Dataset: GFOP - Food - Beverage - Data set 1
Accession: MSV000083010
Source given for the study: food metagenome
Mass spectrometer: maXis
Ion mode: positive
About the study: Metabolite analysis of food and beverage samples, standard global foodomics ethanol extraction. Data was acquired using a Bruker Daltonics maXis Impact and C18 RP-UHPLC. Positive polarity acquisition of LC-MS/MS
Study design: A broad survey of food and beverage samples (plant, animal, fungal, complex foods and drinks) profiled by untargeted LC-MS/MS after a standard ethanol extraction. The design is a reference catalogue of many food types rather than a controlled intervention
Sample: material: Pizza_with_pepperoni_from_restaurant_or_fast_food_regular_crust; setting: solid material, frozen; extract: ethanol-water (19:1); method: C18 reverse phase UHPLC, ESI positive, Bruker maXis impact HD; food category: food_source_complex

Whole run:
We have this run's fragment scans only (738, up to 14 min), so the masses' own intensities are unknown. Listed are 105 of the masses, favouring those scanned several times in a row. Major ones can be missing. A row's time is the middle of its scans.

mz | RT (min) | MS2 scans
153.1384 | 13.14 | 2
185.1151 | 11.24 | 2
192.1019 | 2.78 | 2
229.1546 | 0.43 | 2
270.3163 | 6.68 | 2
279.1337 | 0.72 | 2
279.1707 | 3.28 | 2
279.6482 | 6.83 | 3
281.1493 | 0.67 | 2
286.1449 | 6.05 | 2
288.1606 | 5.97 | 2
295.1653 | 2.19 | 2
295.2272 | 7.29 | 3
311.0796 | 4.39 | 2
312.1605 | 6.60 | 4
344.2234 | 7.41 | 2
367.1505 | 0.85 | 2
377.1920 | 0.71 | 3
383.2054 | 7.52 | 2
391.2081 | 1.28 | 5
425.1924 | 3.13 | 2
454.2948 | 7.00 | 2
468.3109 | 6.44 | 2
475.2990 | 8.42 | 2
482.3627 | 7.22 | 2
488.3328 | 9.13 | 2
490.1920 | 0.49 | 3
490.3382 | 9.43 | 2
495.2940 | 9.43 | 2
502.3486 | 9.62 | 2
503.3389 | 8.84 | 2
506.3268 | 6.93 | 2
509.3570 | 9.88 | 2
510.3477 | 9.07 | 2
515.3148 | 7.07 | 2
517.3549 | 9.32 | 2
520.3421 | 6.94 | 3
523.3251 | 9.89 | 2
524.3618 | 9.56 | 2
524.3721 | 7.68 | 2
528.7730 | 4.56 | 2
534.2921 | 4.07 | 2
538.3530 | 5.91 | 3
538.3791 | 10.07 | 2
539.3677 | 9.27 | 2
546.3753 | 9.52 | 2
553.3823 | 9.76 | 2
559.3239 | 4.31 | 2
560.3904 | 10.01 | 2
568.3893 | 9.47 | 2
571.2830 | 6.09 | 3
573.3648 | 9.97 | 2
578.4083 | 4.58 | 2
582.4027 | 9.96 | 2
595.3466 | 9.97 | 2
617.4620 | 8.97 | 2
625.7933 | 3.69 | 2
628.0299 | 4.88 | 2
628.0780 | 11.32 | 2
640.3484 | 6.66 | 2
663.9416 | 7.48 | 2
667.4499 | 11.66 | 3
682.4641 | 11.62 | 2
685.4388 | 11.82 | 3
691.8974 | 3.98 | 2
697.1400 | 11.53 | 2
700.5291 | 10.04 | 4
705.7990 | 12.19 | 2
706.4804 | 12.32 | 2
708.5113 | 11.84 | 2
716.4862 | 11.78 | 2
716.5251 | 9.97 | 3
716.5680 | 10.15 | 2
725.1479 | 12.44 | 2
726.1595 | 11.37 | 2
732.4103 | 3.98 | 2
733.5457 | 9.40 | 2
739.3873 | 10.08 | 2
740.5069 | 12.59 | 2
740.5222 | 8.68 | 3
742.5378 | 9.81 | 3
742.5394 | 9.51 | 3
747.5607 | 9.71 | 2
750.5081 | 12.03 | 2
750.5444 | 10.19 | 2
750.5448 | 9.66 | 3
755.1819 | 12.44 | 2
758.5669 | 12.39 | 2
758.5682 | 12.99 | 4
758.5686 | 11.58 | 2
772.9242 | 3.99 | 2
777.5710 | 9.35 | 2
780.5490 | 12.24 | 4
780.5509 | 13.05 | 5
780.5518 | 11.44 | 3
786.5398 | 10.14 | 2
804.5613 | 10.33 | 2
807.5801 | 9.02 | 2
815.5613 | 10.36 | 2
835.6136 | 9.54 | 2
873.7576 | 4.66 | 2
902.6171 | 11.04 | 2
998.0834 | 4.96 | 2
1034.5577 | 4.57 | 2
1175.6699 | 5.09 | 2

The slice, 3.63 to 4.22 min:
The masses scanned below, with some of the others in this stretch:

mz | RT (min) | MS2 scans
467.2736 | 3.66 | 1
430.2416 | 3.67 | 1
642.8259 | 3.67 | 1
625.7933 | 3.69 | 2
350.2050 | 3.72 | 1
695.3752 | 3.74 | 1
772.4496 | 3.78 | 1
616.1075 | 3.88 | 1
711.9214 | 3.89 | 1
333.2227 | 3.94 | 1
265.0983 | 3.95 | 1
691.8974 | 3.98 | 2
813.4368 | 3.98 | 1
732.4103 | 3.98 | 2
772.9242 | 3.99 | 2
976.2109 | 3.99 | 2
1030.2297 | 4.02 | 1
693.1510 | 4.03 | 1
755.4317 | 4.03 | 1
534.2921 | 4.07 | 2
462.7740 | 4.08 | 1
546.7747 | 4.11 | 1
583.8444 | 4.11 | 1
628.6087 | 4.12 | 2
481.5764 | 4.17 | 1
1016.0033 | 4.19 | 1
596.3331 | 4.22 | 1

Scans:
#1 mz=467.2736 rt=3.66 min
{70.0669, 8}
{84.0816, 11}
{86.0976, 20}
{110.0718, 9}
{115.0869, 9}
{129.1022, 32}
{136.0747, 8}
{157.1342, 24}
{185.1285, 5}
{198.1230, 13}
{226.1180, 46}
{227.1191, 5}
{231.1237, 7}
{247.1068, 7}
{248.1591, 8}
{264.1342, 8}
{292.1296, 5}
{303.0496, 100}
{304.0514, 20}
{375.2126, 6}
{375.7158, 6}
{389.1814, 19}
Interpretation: Low-mass fragments fit 115.0869 C5H11N2O+, 86.0976 C5H12N+, 84.0816 C5H10N+, 70.0669 C4H8N+. Commonly read as 86.0976 (leucine or isoleucine immonium), though other structures fit.

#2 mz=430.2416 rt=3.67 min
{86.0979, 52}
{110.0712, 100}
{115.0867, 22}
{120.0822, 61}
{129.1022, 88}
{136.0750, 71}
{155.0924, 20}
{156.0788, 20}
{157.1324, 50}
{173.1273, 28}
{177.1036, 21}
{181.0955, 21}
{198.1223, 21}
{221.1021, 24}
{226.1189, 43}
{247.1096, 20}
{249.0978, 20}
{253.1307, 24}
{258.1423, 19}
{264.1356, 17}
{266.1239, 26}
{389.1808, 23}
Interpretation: Low-mass fragments fit 115.0867 C5H11N2O+, 86.0979 C5H12N+. Commonly read as 86.0979 (leucine or isoleucine immonium), though other structures fit.

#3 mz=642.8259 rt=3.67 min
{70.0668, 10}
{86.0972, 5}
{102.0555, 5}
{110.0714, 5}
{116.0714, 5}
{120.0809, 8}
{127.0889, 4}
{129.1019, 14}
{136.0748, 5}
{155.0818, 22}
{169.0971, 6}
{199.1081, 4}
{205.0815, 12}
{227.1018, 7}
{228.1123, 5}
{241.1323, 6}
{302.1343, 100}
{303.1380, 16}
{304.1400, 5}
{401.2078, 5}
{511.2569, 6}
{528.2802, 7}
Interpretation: Low-mass fragments fit 86.0972 C5H12N+, 70.0668 C4H8N+.

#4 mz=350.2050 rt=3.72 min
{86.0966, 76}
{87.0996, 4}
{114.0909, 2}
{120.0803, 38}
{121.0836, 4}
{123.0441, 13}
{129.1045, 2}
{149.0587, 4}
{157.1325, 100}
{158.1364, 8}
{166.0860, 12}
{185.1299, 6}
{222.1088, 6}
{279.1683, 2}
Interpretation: Best ion formula, uncertain: C18H28N3O4+. Estimated probability 0.87. Likely class: Polypeptides. A better scan would help confirm this.

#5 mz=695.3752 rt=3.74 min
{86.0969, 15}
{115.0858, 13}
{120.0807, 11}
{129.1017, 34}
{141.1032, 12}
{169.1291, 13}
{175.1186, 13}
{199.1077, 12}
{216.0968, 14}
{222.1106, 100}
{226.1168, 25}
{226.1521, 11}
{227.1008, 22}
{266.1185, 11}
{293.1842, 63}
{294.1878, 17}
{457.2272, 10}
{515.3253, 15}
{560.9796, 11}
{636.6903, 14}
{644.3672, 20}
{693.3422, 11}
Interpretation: Low-mass fragments fit 115.0858 C5H11N2O+, 86.0969 C5H12N+.

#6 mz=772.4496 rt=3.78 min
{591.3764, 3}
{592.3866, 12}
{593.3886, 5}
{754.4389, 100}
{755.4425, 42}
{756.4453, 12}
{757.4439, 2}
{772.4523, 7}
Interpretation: C39H66NO14+; most likely C39H65NO14 as [M+H]+. No structure assigned. Estimated probability 0.77.

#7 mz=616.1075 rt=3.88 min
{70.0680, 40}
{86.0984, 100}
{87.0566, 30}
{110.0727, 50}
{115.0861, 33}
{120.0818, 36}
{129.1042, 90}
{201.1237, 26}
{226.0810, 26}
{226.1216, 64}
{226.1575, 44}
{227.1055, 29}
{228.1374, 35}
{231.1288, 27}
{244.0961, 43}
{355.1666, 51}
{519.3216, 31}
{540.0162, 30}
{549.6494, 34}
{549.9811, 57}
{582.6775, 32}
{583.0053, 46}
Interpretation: Ranked ion formulas (unconfirmed): C18H28N5O15P2+, score 0.09. Low-mass fragments fit 129.1042 C6H13N2O+, 120.0818 C8H10N+, 115.0861 C5H11N2O+, 87.0566 C3H7N2O+, 86.0984 C5H12N+. Commonly read as 120.0818 (phenylalanine immonium), 86.0984 (leucine or isoleucine immonium), though other structures fit.

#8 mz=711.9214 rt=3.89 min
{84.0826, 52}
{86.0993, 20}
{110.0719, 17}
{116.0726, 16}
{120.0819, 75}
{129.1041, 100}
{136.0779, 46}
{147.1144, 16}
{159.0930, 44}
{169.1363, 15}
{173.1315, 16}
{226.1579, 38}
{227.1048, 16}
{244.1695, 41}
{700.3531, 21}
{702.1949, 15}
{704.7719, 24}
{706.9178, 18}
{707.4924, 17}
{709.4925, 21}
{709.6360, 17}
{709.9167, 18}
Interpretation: Low-mass fragments fit 129.1041 C6H13N2O+, 120.0819 C8H10N+, 116.0726 C5H10NO2+, 84.0826 C5H10N+. Commonly read as 120.0819 (phenylalanine immonium), 84.0826 (lysine or pipecolate immonium), though other structures fit.

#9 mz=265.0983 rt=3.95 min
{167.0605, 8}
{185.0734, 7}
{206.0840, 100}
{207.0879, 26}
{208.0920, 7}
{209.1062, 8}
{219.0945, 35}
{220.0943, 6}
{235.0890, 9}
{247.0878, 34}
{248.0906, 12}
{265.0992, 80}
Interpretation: [M+H]+ of C16H12N2O2, probably Perlolyrine, OCc1ccc(-c2nccc3c2[nH]c2ccccc23)o1. Estimated probability 0.74.
Chance of each structure for C16H12N2O2 [M+H]+: Perlolyrine, OCc1ccc(-c2nccc3c2[nH]c2ccccc23)o1 0.74 | something else 0.26

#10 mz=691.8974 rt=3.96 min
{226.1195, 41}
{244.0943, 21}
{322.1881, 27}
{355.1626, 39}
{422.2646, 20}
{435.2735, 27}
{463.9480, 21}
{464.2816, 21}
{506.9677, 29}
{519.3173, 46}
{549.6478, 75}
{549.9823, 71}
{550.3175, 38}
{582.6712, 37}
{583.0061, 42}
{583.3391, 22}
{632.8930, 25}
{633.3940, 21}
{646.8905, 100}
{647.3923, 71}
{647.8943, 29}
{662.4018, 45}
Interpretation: Not annotated.

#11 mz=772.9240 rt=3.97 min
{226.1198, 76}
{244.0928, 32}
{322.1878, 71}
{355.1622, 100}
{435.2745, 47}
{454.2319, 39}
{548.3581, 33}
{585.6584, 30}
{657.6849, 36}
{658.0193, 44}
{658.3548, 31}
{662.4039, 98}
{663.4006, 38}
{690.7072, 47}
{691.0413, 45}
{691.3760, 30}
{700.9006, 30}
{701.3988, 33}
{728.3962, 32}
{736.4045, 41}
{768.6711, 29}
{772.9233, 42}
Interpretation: No annotation.

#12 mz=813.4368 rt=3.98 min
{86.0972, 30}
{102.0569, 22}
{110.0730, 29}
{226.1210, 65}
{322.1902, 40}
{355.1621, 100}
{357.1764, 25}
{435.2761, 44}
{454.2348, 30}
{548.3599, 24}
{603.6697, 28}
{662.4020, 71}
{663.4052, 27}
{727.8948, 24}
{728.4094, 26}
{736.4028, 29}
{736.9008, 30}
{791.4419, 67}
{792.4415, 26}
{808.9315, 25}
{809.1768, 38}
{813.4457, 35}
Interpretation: Low-mass fragments fit 102.0569 C4H8NO2+, 86.0972 C5H12N+. Commonly read as 86.0972 (leucine or isoleucine immonium), though other structures fit.

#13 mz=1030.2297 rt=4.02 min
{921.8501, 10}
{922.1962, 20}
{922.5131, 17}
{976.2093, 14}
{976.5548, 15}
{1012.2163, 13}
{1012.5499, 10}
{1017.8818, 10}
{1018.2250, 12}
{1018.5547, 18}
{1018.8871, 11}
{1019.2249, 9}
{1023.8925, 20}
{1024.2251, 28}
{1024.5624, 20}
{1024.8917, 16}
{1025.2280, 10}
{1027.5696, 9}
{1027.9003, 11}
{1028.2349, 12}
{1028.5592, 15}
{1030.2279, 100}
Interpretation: Precursor loses H2O to 1012.2163.

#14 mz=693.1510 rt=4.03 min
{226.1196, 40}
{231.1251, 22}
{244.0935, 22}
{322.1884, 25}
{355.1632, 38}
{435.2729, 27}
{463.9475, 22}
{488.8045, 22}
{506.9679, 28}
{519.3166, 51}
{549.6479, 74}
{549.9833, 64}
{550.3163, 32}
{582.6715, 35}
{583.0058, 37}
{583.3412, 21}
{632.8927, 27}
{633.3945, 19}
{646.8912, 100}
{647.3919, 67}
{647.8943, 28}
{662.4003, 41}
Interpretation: Not annotated.

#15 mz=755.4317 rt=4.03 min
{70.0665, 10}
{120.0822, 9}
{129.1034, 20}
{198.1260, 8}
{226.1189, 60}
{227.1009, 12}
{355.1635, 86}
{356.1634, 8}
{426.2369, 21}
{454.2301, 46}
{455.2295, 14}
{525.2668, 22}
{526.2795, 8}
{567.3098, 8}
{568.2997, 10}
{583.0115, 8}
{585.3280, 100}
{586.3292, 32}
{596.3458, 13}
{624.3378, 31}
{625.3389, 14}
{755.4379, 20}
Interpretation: Assigned product ions: 526.2795 C25H40N3O9+, 226.1189 C10H16N3O3+, 129.1034 C6H13N2O+, 120.0822 C8H10N+, 70.0665 C4H8N+. C34H59N8O11+; most likely C34H58N8O11 as [M+H]+. No structure assigned. Estimated probability 0.88.

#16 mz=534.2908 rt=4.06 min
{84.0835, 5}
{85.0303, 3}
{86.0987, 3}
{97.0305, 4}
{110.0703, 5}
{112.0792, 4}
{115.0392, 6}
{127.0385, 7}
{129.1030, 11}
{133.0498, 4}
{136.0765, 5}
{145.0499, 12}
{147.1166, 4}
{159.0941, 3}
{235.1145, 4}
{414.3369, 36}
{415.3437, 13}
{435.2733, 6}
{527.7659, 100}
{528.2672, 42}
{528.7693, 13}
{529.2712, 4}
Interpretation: Assigned product ions: 145.0499 C6H9O4+, 127.0385 C6H7O3+. Best ion formula, uncertain: C25H44NO11+. Much of the strong signal is not assigned to this ion.

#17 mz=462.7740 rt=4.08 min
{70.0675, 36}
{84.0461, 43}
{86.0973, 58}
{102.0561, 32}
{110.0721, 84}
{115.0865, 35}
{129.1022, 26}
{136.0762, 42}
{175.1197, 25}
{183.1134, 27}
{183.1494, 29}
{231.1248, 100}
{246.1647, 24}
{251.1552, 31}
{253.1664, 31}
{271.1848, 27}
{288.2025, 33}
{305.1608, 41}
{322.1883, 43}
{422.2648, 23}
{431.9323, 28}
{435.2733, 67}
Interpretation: Low-mass fragments fit 115.0865 C5H11N2O+, 102.0561 C4H8NO2+, 86.0973 C5H12N+, 84.0461 C4H6NO+. Commonly read as 86.0973 (leucine or isoleucine immonium), 84.0461 (glutamate or glutamine fragment), though other structures fit.

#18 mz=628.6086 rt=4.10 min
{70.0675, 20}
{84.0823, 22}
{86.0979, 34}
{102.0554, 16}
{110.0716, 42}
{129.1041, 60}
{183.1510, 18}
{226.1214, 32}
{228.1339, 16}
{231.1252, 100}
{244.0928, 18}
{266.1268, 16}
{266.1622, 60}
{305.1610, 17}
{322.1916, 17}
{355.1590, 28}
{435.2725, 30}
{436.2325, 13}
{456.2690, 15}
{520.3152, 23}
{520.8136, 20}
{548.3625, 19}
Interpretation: Low-mass fragments fit 129.1041 C6H13N2O+, 102.0554 C4H8NO2+, 86.0979 C5H12N+, 84.0823 C5H10N+. Commonly read as 86.0979 (leucine or isoleucine immonium), 84.0823 (lysine or pipecolate immonium), though other structures fit.

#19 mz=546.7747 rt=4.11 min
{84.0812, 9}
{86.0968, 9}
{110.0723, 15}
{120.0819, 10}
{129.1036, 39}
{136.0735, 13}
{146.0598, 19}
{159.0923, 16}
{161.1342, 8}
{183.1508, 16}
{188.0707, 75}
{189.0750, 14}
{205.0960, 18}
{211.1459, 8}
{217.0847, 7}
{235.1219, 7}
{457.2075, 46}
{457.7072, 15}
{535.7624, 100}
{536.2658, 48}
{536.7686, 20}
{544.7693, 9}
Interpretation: Low-mass fragments fit 120.0819 C8H10N+, 86.0968 C5H12N+, 84.0812 C5H10N+.

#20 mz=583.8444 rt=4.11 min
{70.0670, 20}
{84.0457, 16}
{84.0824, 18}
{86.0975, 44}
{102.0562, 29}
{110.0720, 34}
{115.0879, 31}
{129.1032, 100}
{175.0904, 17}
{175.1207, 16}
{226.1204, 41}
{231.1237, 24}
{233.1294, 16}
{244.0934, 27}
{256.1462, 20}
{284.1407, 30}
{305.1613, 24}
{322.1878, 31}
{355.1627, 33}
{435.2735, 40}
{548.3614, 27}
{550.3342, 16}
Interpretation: Low-mass fragments fit 115.0879 C5H11N2O+, 102.0562 C4H8NO2+, 86.0975 C5H12N+, 84.0824 C5H10N+, 70.0670 C4H8N+. Commonly read as 86.0975 (leucine or isoleucine immonium), 84.0824 (lysine or pipecolate immonium), 70.0670 (proline immonium), though other structures fit.

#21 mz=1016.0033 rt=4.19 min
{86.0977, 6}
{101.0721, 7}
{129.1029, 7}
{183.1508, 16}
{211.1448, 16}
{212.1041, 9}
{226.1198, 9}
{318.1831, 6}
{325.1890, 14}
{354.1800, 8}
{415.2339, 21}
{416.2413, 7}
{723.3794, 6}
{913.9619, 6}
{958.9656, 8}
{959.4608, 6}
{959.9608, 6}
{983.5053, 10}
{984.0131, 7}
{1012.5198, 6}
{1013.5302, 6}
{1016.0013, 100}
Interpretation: Low-mass fragments fit 101.0721 C4H9N2O+, 86.0977 C5H12N+. Commonly read as 86.0977 (leucine or isoleucine immonium), though other structures fit.

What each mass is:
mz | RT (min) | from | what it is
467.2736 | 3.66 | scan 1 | unassigned
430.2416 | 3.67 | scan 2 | unassigned
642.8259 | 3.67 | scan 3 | unassigned
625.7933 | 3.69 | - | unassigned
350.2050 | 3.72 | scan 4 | tentatively C18H28N3O4+
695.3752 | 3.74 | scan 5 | unassigned
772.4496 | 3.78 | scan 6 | probably C39H65NO14 [M+H]+
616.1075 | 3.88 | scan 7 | unassigned
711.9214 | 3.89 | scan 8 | unassigned
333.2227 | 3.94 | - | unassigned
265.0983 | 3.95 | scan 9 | likely Perlolyrine, C16H12N2O2 [M+H]+
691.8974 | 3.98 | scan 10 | unassigned
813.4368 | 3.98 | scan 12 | unassigned
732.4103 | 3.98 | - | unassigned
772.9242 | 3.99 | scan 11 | unassigned
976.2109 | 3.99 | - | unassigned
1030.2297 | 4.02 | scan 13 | unassigned
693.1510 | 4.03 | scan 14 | unassigned
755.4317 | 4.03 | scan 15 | probably C34H58N8O11 [M+H]+
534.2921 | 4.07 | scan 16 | tentatively C25H44NO11+ (the spectrum may be mixed)
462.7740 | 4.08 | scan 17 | unassigned
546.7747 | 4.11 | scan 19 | unassigned
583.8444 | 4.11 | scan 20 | unassigned
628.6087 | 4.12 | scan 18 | unassigned
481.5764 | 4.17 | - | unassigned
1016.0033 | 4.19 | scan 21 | unassigned
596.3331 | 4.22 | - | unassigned